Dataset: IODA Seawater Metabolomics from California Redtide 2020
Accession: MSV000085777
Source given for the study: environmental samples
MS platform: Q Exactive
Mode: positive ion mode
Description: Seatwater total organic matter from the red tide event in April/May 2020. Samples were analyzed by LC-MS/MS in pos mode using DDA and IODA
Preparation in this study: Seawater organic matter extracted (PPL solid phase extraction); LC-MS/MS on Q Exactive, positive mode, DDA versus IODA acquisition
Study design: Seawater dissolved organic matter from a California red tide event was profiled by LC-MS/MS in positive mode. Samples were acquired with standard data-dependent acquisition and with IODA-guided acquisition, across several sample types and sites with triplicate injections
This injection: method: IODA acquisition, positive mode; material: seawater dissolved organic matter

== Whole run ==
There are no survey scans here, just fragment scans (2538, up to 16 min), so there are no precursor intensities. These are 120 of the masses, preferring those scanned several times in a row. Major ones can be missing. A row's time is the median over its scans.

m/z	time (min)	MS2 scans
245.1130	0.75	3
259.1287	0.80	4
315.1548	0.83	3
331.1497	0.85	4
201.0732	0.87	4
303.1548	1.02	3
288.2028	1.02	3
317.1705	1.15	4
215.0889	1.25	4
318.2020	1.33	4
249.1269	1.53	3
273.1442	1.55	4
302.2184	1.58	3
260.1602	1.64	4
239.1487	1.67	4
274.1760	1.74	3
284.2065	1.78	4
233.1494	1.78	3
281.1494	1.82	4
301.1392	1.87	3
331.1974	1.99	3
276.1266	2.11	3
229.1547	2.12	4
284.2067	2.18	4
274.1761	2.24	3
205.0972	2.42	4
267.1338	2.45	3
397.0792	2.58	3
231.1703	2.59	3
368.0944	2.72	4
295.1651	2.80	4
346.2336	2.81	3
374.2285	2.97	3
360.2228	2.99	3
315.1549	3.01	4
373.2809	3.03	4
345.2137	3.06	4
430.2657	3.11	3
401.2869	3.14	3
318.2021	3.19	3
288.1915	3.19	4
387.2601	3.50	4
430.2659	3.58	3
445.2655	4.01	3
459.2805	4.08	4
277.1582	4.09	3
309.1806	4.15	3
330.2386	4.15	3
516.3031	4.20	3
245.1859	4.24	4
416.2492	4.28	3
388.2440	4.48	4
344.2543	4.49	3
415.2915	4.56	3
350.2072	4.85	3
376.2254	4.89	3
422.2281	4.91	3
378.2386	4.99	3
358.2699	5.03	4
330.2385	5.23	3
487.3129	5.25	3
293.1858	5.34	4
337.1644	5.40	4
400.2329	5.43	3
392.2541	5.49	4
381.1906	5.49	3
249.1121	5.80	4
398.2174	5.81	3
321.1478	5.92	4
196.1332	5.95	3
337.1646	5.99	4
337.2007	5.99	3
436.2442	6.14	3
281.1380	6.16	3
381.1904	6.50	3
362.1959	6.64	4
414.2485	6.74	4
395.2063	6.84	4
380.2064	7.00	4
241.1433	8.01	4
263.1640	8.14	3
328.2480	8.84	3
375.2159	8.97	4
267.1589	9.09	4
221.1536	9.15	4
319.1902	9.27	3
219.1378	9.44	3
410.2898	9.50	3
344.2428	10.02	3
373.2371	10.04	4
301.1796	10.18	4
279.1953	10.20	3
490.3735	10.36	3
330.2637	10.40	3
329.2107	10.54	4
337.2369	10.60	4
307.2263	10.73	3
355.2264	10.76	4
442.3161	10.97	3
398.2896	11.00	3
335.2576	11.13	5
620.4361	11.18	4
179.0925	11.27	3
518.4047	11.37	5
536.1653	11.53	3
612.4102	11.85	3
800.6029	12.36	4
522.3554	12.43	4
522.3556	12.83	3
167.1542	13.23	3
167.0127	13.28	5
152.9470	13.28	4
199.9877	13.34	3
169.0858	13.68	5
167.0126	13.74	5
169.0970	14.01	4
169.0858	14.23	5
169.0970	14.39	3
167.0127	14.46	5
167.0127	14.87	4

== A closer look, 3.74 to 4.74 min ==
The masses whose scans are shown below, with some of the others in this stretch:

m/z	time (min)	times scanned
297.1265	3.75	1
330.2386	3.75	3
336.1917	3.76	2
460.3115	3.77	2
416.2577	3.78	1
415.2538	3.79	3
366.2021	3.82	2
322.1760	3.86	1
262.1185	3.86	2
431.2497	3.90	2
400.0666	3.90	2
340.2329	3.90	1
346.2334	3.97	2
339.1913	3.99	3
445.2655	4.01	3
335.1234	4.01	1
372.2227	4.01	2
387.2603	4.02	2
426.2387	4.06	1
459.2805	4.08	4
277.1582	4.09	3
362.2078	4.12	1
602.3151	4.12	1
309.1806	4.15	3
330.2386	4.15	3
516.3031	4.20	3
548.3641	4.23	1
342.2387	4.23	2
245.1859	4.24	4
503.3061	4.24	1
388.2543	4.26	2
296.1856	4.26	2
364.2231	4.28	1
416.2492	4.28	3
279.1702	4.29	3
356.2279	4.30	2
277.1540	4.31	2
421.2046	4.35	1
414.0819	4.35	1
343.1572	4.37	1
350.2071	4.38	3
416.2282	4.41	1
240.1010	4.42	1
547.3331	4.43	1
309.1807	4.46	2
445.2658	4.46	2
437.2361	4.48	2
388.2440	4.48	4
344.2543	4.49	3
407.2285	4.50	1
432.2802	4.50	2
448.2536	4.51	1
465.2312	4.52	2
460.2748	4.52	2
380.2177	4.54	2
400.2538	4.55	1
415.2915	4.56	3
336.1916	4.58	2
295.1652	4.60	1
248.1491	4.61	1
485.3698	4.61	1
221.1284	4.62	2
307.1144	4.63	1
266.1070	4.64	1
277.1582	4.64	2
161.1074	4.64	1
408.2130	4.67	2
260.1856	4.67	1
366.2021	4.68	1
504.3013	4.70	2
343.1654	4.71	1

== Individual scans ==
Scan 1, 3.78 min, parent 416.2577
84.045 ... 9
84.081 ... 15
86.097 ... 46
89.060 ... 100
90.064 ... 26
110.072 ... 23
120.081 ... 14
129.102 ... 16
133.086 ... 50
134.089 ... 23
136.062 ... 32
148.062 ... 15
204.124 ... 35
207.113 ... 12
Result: By mass alone: 148.062 C6H6N5+, 136.062 C5H6N5+, 129.102 C6H13N2O+, 120.081 C8H10N+, 110.072 C5H8N3+, 89.060 C4H9O2+. Commonly read as 136.062 (protonated adenine), 110.072 (histidine immonium), 89.060 (polyethylene glycol unit), though other structures fit.

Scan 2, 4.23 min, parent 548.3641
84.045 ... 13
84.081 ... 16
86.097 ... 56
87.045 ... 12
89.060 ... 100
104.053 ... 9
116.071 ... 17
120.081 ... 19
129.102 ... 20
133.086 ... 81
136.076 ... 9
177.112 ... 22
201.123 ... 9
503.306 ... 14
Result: Composition C24H54NO12+; not identified further. This scan alone may not settle the call. Confidence 0.95.
Peak assignments: m/z 87.045 C4H7O2+; m/z 89.060 C4H9O2+; m/z 177.112 C8H17O4+; m/z 503.306 C22H47O12+

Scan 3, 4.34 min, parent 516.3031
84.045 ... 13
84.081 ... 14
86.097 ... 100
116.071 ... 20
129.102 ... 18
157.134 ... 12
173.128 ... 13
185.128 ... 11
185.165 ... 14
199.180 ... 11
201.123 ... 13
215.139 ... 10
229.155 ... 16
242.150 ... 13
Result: Ion formula probably C23H42N5O8+. This scan alone may not settle the call. Confidence 0.81.
Peak assignments: m/z 84.045 C4H6NO+; m/z 84.081 C5H10N+; m/z 86.097 C5H12N+; m/z 116.071 C5H10NO2+; m/z 129.102 C6H13N2O+; m/z 157.134 C8H17N2O+; m/z 173.128 C8H17N2O2+; m/z 185.128 C9H17N2O2+; m/z 185.165 C10H21N2O+; m/z 199.180 C11H23N2O+; m/z 201.123 C9H17N2O3+; m/z 215.139 C10H19N2O3+; m/z 229.155 C11H21N2O3+; m/z 242.150 C11H20N3O3+

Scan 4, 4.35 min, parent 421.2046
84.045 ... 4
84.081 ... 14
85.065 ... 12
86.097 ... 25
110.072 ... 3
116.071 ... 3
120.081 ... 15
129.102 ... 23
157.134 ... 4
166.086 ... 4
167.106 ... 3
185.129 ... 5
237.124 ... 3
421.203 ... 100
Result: By mass alone: 157.134 C8H17N2O+, 129.102 C6H13N2O+, 120.081 C8H10N+, 116.071 C5H10NO2+, 110.072 C5H8N3+, 86.097 C5H12N+, 85.065 C5H9O+. Commonly read as 120.081 (phenylalanine immonium), 86.097 (leucine or isoleucine immonium), though other structures fit.

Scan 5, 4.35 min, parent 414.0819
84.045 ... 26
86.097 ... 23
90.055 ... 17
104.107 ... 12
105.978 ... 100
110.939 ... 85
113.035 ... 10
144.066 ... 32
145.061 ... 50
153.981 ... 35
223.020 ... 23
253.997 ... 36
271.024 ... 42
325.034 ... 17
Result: C13H24N3O6S3+; most likely C13H23N3O6S3 as [M+H]+. No structure assigned. Confidence 0.79.
Peak assignments: m/z 84.045 C4H6NO+; m/z 86.097 C5H12N+; m/z 90.055 C3H8NO2+; m/z 104.107 C5H14NO+; m/z 105.978 C2H4NS2+; m/z 113.035 C4H5N2O2+; m/z 144.066 C6H10NO3+; m/z 145.061 C5H9N2O3+; m/z 153.981 C2H4NO5S+; m/z 223.020 C6H11N2O3S2+; m/z 253.997 C7H12NO3S3+; m/z 271.024 C7H15N2O3S3+; m/z 325.034 C10H17N2O4S3+
Structure candidates for C13H23N3O6S3 [M+H]+, most likely first: COC(=O)CNC(=O)C(CSSSC)NC(=O)CCC(N)C(=O)OC (in silico): 14%; other: 86%

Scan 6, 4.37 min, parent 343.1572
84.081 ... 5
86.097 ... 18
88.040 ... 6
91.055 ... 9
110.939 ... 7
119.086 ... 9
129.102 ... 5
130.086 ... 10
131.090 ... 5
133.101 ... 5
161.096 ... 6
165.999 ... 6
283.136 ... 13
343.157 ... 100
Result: Neutral losses: C2H4O2 to 283.136. By mass alone: 161.096 C11H13O+, 130.086 C6H12NO2+, 129.102 C6H13N2O+, 119.086 C9H11+, 91.055 C7H7+, 88.040 C3H6NO2+, 86.097 C5H12N+, 84.081 C5H10N+. Commonly read as 91.055 (benzyl or tropylium), 86.097 (leucine or isoleucine immonium), 84.081 (lysine or pipecolate immonium), though other structures fit.

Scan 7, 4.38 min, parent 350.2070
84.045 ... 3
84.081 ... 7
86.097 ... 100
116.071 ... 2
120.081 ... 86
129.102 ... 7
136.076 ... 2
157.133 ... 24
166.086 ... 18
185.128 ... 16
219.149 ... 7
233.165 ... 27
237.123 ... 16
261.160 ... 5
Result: [M+H]+ of C18H27N3O4; a weak lead is Phe-Ile-Ala, CCC(C)C(NC(=O)C(N)Cc1ccccc1)C(=O)NC(C)C(=O)O or something close to it. Confidence 0.51. Class: Polypeptides.
Peak assignments: m/z 84.081 C5H10N+; m/z 86.097 C5H12N+; m/z 120.081 C8H10N+; m/z 129.102 C6H13N2O+; m/z 157.133 C8H17N2O+; m/z 166.086 C9H12NO2+; m/z 185.128 C9H17N2O2+; m/z 219.149 C13H19N2O+; m/z 233.165 C14H21N2O+; m/z 237.123 C12H17N2O3+; m/z 261.160 C15H21N2O2+
Structure candidates for C18H27N3O4 [M+H]+, most likely first: Phe-Ile-Ala, CCC(C)C(NC(=O)C(N)Cc1ccccc1)C(=O)NC(C)C(=O)O: 6%; Leu-Phe-Ala, CC(C)CC(N)C(=O)NC(Cc1ccccc1)C(=O)NC(C)C(=O)O: 6%; Ile-Phe-Ala, CCC(C)C(N)C(=O)NC(Cc1ccccc1)C(=O)NC(C)C(=O)O: 4%; Phe-Ala-Ile, CCC(C)C(NC(=O)C(C)NC(=O)C(N)Cc1ccccc1)C(=O)O: 3%; other: 81%

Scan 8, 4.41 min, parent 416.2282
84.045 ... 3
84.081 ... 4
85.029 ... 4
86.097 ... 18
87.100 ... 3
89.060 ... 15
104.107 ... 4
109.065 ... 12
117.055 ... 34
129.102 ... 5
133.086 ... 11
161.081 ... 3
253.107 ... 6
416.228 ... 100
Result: By mass alone: 161.081 C7H13O4+, 129.102 C6H13N2O+, 117.055 C5H9O3+, 109.065 C7H9O+, 104.107 C5H14NO+, 89.060 C4H9O2+, 86.097 C5H12N+, 85.029 C4H5O2+, 84.081 C5H10N+. Commonly read as 89.060 (polyethylene glycol unit), 86.097 (leucine or isoleucine immonium), though other structures fit. Ranked ion formulas (unconfirmed): C20H34NO8+, score 0.49.

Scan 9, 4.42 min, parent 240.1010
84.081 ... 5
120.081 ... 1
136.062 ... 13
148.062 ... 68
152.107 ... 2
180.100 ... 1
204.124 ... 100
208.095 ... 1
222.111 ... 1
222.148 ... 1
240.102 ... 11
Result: Ion formula probably C10H15ClN5+. Confidence 0.69.
Peak assignments: m/z 84.081 C5H10N+; m/z 136.062 C5H6N5+; m/z 148.062 C6H6N5+; m/z 204.124 C10H14N5+; m/z 240.102 precursor

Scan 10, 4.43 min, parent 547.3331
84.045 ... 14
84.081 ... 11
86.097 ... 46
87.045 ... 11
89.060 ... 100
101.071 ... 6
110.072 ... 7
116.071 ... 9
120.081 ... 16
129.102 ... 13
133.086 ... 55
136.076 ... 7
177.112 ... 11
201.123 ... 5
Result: By mass alone: 136.076 C8H10NO+, 129.102 C6H13N2O+, 120.081 C8H10N+, 116.071 C5H10NO2+, 110.072 C5H8N3+, 101.071 C4H9N2O+, 89.060 C4H9O2+, 87.045 C4H7O2+, 86.097 C5H12N+, 84.045 C4H6NO+. Commonly read as 120.081 (phenylalanine immonium), 89.060 (polyethylene glycol unit), 86.097 (leucine or isoleucine immonium), though other structures fit.

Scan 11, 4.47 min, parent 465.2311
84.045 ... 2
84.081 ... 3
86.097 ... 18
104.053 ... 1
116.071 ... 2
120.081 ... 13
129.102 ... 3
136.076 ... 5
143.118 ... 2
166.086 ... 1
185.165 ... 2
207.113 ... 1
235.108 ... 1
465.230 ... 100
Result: By mass alone: 143.118 C7H15N2O+, 136.076 C8H10NO+, 129.102 C6H13N2O+, 120.081 C8H10N+, 116.071 C5H10NO2+, 86.097 C5H12N+, 84.081 C5H10N+, 84.045 C4H6NO+. Commonly read as 136.076 (tyrosine immonium), 120.081 (phenylalanine immonium), 86.097 (leucine or isoleucine immonium), though other structures fit.

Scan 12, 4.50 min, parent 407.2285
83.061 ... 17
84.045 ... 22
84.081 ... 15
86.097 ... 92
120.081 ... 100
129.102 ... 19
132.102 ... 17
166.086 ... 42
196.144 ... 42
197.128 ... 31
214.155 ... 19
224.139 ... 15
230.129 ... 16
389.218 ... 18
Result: [M+H]+ of C20H30N4O5; a weak lead is Gln-Leu-Phe, CC(C)CC(NC(=O)C(N)CCC(N)=O)C(=O)NC(Cc1ccccc1)C(=O)O or something close to it. Confidence 0.52.
Peak assignments: m/z 83.061 C4H7N2+; m/z 84.045 C4H6NO+; m/z 84.081 C5H10N+; m/z 86.097 C5H12N+; m/z 120.081 C8H10N+; m/z 129.102 C6H13N2O+; m/z 132.102 C6H14NO2+; m/z 166.086 C9H12NO2+; m/z 196.144 C10H18N3O+; m/z 197.128 C10H17N2O2+; m/z 214.155 C10H20N3O2+; m/z 224.139 C11H18N3O2+; m/z 230.129 C13H16N3O+; m/z 389.218 C20H29N4O4+
Structure candidates for C20H30N4O5 [M+H]+, most likely first: Gln-Leu-Phe, CC(C)CC(NC(=O)C(N)CCC(N)=O)C(=O)NC(Cc1ccccc1)C(=O)O: 21%; Gln-Ile-Phe, CCC(C)C(NC(=O)C(N)CCC(N)=O)C(=O)NC(Cc1ccccc1)C(=O)O: 7%; other: 72%

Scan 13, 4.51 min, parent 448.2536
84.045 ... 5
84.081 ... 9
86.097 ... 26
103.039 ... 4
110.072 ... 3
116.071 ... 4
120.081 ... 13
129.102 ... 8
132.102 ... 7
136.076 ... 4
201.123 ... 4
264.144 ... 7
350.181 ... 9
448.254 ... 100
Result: By mass alone: 136.076 C8H10NO+, 132.102 C6H14NO2+, 129.102 C6H13N2O+, 120.081 C8H10N+, 116.071 C5H10NO2+, 110.072 C5H8N3+, 103.039 C4H7O3+, 86.097 C5H12N+, 84.081 C5H10N+. Commonly read as 136.076 (tyrosine immonium), 120.081 (phenylalanine immonium), 86.097 (leucine or isoleucine immonium), though other structures fit.

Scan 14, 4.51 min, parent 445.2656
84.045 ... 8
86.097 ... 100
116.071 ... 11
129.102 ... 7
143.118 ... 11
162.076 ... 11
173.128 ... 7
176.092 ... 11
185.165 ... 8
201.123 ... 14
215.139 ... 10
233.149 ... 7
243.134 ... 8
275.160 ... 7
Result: C20H37N4O7+; most likely C20H36N4O7 as [M+H]+. No structure assigned. Confidence 0.80.
Peak assignments: m/z 84.045 C4H6NO+; m/z 86.097 C5H12N+; m/z 116.071 C5H10NO2+; m/z 129.102 C6H13N2O+; m/z 143.118 C7H15N2O+; m/z 162.076 C6H12NO4+; m/z 173.128 C8H17N2O2+; m/z 176.092 C7H14NO4+; m/z 185.165 C10H21N2O+; m/z 201.123 C9H17N2O3+; m/z 215.139 C10H19N2O3+; m/z 233.149 C10H21N2O4+; m/z 243.134 C11H19N2O4+; m/z 275.160 C12H23N2O5+

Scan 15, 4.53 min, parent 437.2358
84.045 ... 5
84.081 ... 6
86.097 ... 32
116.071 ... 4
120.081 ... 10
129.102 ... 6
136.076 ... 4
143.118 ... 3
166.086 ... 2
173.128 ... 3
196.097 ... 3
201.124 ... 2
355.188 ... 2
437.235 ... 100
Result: By mass alone: 173.128 C8H17N2O2+, 166.086 C9H12NO2+, 143.118 C7H15N2O+, 136.076 C8H10NO+, 129.102 C6H13N2O+, 120.081 C8H10N+, 116.071 C5H10NO2+, 86.097 C5H12N+, 84.081 C5H10N+, 84.045 C4H6NO+. Commonly read as 120.081 (phenylalanine immonium), 86.097 (leucine or isoleucine immonium), 84.081 (lysine or pipecolate immonium), though other structures fit.

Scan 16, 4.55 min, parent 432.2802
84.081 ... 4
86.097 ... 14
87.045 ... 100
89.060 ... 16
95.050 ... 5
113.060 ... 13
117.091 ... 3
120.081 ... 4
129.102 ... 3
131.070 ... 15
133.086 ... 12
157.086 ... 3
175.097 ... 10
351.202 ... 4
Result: [M+NH4]+ of C18H38O10, probably Nonaethylene glycol, OCCOCCOCCOCCOCCOCCOCCOCCOCCO. Confidence 0.77. Class: Organooxygen compounds.
Peak assignments: m/z 87.045 C4H7O2+; m/z 89.060 C4H9O2+ from *CCOCCO; m/z 95.050 C6H7O+; m/z 113.060 C6H9O2+; m/z 131.070 C6H11O3+; m/z 175.097 C8H15O4+; m/z 351.202 C16H31O8+
Structure candidates for C18H38O10 [M+NH4]+, most likely first: Nonaethylene glycol, OCCOCCOCCOCCOCCOCCOCCOCCOCCO: 77%; other: 23%

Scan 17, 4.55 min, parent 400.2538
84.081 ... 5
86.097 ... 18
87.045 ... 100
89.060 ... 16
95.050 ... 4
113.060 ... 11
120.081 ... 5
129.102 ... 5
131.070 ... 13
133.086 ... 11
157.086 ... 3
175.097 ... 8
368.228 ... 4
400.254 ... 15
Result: Ion formula probably C17H38NO9+. The call may need more than this one scan. Confidence 0.59.
Peak assignments: m/z 87.045 C4H7O2+; m/z 89.060 C4H9O2+; m/z 113.060 C6H9O2+; m/z 131.070 C6H11O3+; m/z 175.097 C8H15O4+; m/z 368.228 C16H34NO8+; m/z 400.254 precursor
Structure candidates, most likely first: COCCOCCOCCOCCOCCOCCOCCC(=O)OC as [M+NH4]+: 10%; CCOCCOCCOCCOCCOCCOCCOCC(=O)OC as [M+NH4]+: 3%; COCCOCCOCCOCCOCCOCCOCCOCCON as [M+H]+: 3%; other: 84%

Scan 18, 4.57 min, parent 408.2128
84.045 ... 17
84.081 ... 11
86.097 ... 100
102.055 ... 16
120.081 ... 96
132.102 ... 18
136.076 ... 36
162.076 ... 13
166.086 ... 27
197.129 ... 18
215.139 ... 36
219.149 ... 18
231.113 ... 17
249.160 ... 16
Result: C20H30N3O6+; most likely C20H29N3O6 as [M+H]+. No structure assigned. Confidence 0.98.
Peak assignments: m/z 84.045 C4H6NO+; m/z 84.081 C5H10N+; m/z 86.097 C5H12N+; m/z 102.055 C4H8NO2+; m/z 120.081 C8H10N+; m/z 132.102 C6H14NO2+; m/z 136.076 C8H10NO+; m/z 162.076 C6H12NO4+; m/z 166.086 C9H12NO2+; m/z 197.129 C10H17N2O2+; m/z 215.139 C10H19N2O3+; m/z 219.149 C13H19N2O+; m/z 231.113 C13H15N2O2+; m/z 249.160 C14H21N2O2+
Structure candidates for C20H29N3O6 [M+H]+, most likely first: Glu-Leu-Phe, CC(C)CC(NC(=O)C(N)CCC(=O)O)C(=O)NC(Cc1ccccc1)C(=O)O: 8%; Glu-Ile-Phe, CCC(C)C(NC(=O)C(N)CCC(=O)O)C(=O)NC(Cc1ccccc1)C(=O)O: 3%; other: 89%

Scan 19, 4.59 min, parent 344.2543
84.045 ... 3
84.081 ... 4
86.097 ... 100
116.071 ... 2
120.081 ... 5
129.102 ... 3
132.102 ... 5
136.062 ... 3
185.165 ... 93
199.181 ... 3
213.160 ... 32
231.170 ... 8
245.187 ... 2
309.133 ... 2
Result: [M+H]+ of C17H33N3O4; a weak lead is Val-Leu-Ile, CCC(C)C(NC(=O)C(CC(C)C)NC(=O)C(N)C(C)C)C(=O)O or something close to it. Confidence 0.51. Class: Polypeptides.
Peak assignments: m/z 86.097 C5H12N+; m/z 120.081 C8H10N+; m/z 132.102 C6H14NO2+; m/z 185.165 C10H21N2O+; m/z 213.160 C11H21N2O2+; m/z 231.170 C11H23N2O3+

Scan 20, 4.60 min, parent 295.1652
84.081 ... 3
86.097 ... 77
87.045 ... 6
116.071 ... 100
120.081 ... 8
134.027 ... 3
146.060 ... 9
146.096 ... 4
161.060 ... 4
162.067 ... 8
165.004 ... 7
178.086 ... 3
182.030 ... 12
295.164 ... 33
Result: Ion formula probably C15H23N2O4+. This ion alone may not settle the call. Confidence 0.75.
Peak assignments: m/z 86.097 C5H12N+; m/z 87.045 C4H7O2+; m/z 116.071 C5H10NO2+; m/z 120.081 C8H10N+; m/z 146.060 C9H8NO+; m/z 295.164 precursor

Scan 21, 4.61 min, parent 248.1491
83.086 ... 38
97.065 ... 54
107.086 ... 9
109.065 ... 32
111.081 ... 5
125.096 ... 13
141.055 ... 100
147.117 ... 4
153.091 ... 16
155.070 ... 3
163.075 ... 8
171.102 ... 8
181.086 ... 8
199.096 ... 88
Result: C11H22NO5+; most likely C11H18O5 as [M+NH4]+. No structure assigned. Confidence 0.99.
Peak assignments: m/z 83.086 C6H11+; m/z 97.065 C6H9O+; m/z 107.086 C8H11+; m/z 109.065 C7H9O+; m/z 111.081 C7H11O+; m/z 125.096 C8H13O+; m/z 153.091 C9H13O2+; m/z 163.075 C10H11O2+; m/z 171.102 C9H15O3+; m/z 181.086 C10H13O3+; m/z 199.096 C10H15O4+

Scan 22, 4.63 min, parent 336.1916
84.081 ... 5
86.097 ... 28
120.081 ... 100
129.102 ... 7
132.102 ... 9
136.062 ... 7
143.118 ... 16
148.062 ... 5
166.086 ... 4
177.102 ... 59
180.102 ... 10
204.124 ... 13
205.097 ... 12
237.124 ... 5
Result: [M+H]+ of C17H25N3O4; a weak lead is Gly-Leu-Phe, CC(C)CC(NC(=O)CN)C(=O)NC(Cc1ccccc1)C(=O)O or something close to it. Confidence 0.51.
Peak assignments: m/z 84.081 C5H10N+; m/z 86.097 C5H12N+; m/z 120.081 C8H10N+; m/z 129.102 C6H13N2O+; m/z 132.102 C6H14NO2+; m/z 143.118 C7H15N2O+; m/z 177.102 C10H13N2O+; m/z 180.102 C10H14NO2+; m/z 205.097 C11H13N2O2+; m/z 237.124 C12H17N2O3+
Structure candidates for C17H25N3O4 [M+H]+, most likely first: Gly-Leu-Phe, CC(C)CC(NC(=O)CN)C(=O)NC(Cc1ccccc1)C(=O)O: 29%; Gly-Phe-Leu, CC(C)CC(NC(=O)C(Cc1ccccc1)NC(=O)CN)C(=O)O: 5%; Gly-Phe-Ile, CCC(C)C(NC(=O)C(Cc1ccccc1)NC(=O)CN)C(=O)O: 5%; Gly-Ile-Phe, CCC(C)C(NC(=O)CN)C(=O)NC(Cc1ccccc1)C(=O)O: 5%; other: 56%

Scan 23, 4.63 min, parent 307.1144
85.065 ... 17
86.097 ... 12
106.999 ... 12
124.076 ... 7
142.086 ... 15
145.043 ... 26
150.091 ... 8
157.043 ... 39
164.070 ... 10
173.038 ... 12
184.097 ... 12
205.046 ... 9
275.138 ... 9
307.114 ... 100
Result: Ranked ion formulas (unconfirmed): C12H23N2O3S2+, score 0.59. Top candidate: [M+H]+ of C12H22N2O3S2. If C12H23N2O3S2+: fragments: 205.046 C7H13N2OS2+, 184.097 C9H14NO3+, 173.038 C6H9N2O2S+, 164.070 C9H10NO2+, 157.043 C6H9N2OS+, 150.091 C9H12NO+, 145.043 C5H9N2OS+, 142.086 C7H12NO2+, 124.076 C7H10NO+, 106.999 C3H7S2+, 86.097 C5H12N+, 85.065 C5H9O+.

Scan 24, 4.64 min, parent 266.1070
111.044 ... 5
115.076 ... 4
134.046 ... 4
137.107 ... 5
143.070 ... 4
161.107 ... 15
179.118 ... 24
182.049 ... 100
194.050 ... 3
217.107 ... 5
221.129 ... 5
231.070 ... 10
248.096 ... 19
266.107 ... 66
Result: [M+H]+ of C11H15N5OS; best candidate, uncertain: CSc1nc(NCC=C(C)CO)c2[nH]cnc2n1. Confidence 0.51.
Peak assignments: m/z 137.107 C8H13N2+; m/z 161.107 C10H13N2+; m/z 179.118 C10H15N2O+; m/z 182.049 C6H8N5S+; m/z 231.070 C11H11N4S+; m/z 248.096 C11H14N5S+; m/z 266.107 precursor
Structure candidates for C11H15N5OS [M+H]+, most likely first: CSc1nc(NCC=C(C)CO)c2[nH]cnc2n1: 51%; other: 49%

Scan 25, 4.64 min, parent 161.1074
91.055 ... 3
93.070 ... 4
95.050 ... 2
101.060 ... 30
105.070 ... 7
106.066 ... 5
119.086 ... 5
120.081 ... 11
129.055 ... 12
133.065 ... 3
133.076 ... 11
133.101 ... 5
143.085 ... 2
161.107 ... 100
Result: Ion formula probably C10H13N2+.

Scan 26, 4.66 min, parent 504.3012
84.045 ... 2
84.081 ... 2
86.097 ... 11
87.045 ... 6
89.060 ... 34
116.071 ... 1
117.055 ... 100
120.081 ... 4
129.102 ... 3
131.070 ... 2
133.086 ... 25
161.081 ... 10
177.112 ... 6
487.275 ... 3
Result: [M+NH4]+ of C21H42O12, probably COC(=O)COCCOCCOCCOCCOCCOCCOCCOCCOCCO. Confidence 0.77. Class: Carboxylic acids and derivatives.
Peak assignments: m/z 87.045 C4H7O2+; m/z 89.060 C4H9O2+ from *CCOCCO; m/z 117.055 C5H9O3+; m/z 161.081 C7H13O4+; m/z 177.112 C8H17O4+ from *CCOCCOCCOCCO
Structure candidates for C21H42O12 [M+NH4]+, most likely first: COC(=O)COCCOCCOCCOCCOCCOCCOCCOCCOCCO: 77%; other: 23%

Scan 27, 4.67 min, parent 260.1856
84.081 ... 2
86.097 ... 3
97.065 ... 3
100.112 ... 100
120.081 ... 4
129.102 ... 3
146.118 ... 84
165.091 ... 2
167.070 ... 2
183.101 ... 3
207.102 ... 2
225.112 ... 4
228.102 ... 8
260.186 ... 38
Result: Ion formula probably C13H26NO4+. Confidence 0.82. Class: Carboxylic acids and derivatives.
Peak assignments: m/z 100.112 C6H14N+; m/z 146.118 C7H16NO2+; m/z 260.186 precursor

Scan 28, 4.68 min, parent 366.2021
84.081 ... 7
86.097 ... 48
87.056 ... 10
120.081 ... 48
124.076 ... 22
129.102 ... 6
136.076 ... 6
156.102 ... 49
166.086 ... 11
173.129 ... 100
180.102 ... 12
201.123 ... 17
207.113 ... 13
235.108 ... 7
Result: [M+H]+ of C18H27N3O5; a weak lead is Ser-Leu-Phe, CC(C)CC(NC(=O)C(N)CO)C(=O)NC(Cc1ccccc1)C(=O)O or something close to it. Confidence 0.52.
Peak assignments: m/z 84.081 C5H10N+; m/z 86.097 C5H12N+; m/z 87.056 C3H7N2O+; m/z 120.081 C8H10N+; m/z 124.076 C7H10NO+; m/z 129.102 C6H13N2O+; m/z 136.076 C8H10NO+; m/z 156.102 C8H14NO2+; m/z 166.086 C9H12NO2+; m/z 173.129 C8H17N2O2+; m/z 180.102 C10H14NO2+; m/z 201.123 C9H17N2O3+; m/z 207.113 C11H15N2O2+; m/z 235.108 C12H15N2O3+
Structure candidates for C18H27N3O5 [M+H]+, most likely first: Ser-Leu-Phe, CC(C)CC(NC(=O)C(N)CO)C(=O)NC(Cc1ccccc1)C(=O)O: 25%; Ser-Ile-Phe, CCC(C)C(NC(=O)C(N)CO)C(=O)NC(Cc1ccccc1)C(=O)O: 7%; other: 68%

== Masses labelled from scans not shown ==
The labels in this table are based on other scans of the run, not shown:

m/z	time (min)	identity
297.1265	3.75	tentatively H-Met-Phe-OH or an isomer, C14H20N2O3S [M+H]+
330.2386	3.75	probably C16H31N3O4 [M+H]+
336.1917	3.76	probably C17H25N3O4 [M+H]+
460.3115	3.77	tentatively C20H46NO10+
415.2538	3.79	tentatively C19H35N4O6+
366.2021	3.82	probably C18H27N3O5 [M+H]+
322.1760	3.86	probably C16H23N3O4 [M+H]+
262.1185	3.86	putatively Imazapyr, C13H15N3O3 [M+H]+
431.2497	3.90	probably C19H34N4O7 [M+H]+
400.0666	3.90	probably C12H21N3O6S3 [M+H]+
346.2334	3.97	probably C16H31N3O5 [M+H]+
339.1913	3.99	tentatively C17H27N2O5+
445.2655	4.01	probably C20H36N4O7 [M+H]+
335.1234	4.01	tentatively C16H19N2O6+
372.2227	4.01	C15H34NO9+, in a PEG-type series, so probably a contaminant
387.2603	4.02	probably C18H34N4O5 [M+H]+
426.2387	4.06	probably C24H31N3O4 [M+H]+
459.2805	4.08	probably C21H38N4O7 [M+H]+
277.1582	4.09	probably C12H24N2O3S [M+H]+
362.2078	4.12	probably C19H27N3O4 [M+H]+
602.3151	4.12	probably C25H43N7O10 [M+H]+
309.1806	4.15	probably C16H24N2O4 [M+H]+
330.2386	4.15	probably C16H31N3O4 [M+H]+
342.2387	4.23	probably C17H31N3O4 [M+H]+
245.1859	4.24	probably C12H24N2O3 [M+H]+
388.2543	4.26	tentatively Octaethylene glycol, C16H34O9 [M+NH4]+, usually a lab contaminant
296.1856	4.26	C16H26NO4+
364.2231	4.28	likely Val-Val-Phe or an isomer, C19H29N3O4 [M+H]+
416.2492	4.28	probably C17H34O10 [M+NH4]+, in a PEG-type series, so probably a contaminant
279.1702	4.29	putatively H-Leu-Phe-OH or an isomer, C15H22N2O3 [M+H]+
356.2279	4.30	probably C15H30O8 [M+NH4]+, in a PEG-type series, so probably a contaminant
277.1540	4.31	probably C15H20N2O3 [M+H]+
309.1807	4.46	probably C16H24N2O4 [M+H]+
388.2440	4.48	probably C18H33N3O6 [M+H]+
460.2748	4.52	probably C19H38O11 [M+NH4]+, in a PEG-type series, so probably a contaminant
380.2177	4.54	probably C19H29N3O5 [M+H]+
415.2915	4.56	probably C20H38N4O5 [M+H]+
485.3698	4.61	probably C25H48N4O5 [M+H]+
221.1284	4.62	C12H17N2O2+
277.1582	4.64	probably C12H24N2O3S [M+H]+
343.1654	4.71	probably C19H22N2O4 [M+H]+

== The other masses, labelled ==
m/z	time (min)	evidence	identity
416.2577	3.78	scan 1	unassigned
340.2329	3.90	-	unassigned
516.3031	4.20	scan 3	tentatively C23H42N5O8+
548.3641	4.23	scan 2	probably C24H54NO12+
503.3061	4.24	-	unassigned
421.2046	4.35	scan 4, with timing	probably [M+Na]+ of the molecule that gives 416.2492 (C17H34O10), in a PEG-type series, so probably a contaminant
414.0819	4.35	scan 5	probably C13H23N3O6S3 [M+H]+
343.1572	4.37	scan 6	unassigned
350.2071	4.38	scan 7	tentatively Phe-Ile-Ala or an isomer, C18H27N3O4 [M+H]+
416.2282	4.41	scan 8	unassigned
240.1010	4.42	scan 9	tentatively C10H15ClN5+
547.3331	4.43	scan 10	unassigned
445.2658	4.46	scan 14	probably C20H36N4O7 [M+H]+
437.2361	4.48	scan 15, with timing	probably [M+Na]+ of the molecule that gives 432.2802 (likely Nonaethylene glycol), usually a lab contaminant
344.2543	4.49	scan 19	tentatively Val-Leu-Ile or an isomer, C17H33N3O4 [M+H]+
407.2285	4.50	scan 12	tentatively Gln-Leu-Phe or an isomer, C20H30N4O5 [M+H]+
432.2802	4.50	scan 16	likely Nonaethylene glycol, C18H38O10 [M+NH4]+, usually a lab contaminant
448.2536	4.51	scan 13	unassigned
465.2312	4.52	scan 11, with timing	probably [M+Na]+ of the molecule that gives 460.2748 (C19H38O11), in a PEG-type series, so probably a contaminant
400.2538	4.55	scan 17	tentatively C17H38NO9+, in a PEG-type series, so probably a contaminant
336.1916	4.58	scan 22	tentatively Gly-Leu-Phe or an isomer, C17H25N3O4 [M+H]+
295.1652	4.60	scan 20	tentatively C15H23N2O4+
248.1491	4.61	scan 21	probably C11H18O5 [M+NH4]+
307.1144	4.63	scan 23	unassigned
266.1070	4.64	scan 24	tentatively CSc1nc(NCC=C(C)CO)c2[nH]cnc2n1, C11H15N5OS [M+H]+
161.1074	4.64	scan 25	tentatively C10H13N2+
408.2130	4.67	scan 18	probably C20H29N3O6 [M+H]+
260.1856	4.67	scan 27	tentatively C13H26NO4+
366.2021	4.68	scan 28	tentatively Ser-Leu-Phe or an isomer, C18H27N3O5 [M+H]+
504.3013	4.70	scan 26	likely COC(=O)COCCOCCOCCOCCOCCOCCOCCOCCOCCO, C21H42O12 [M+NH4]+, usually a lab contaminant

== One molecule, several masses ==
- At 4.28 min, 2 masses probably come from one molecule, C17H34O10, in a PEG-type series, so probably a contaminant: 416.2492 [M+NH4]+ and 421.2046 [M+Na]+.
- At 4.50 min, 2 masses probably come from one molecule, likely Nonaethylene glycol (C18H38O10), usually a lab contaminant: 432.2802 [M+NH4]+ and 437.2361 [M+Na]+.
- At 4.52 min, 2 masses probably come from one molecule, C19H38O11, in a PEG-type series, so probably a contaminant: 460.2748 [M+NH4]+ and 465.2312 [M+Na]+.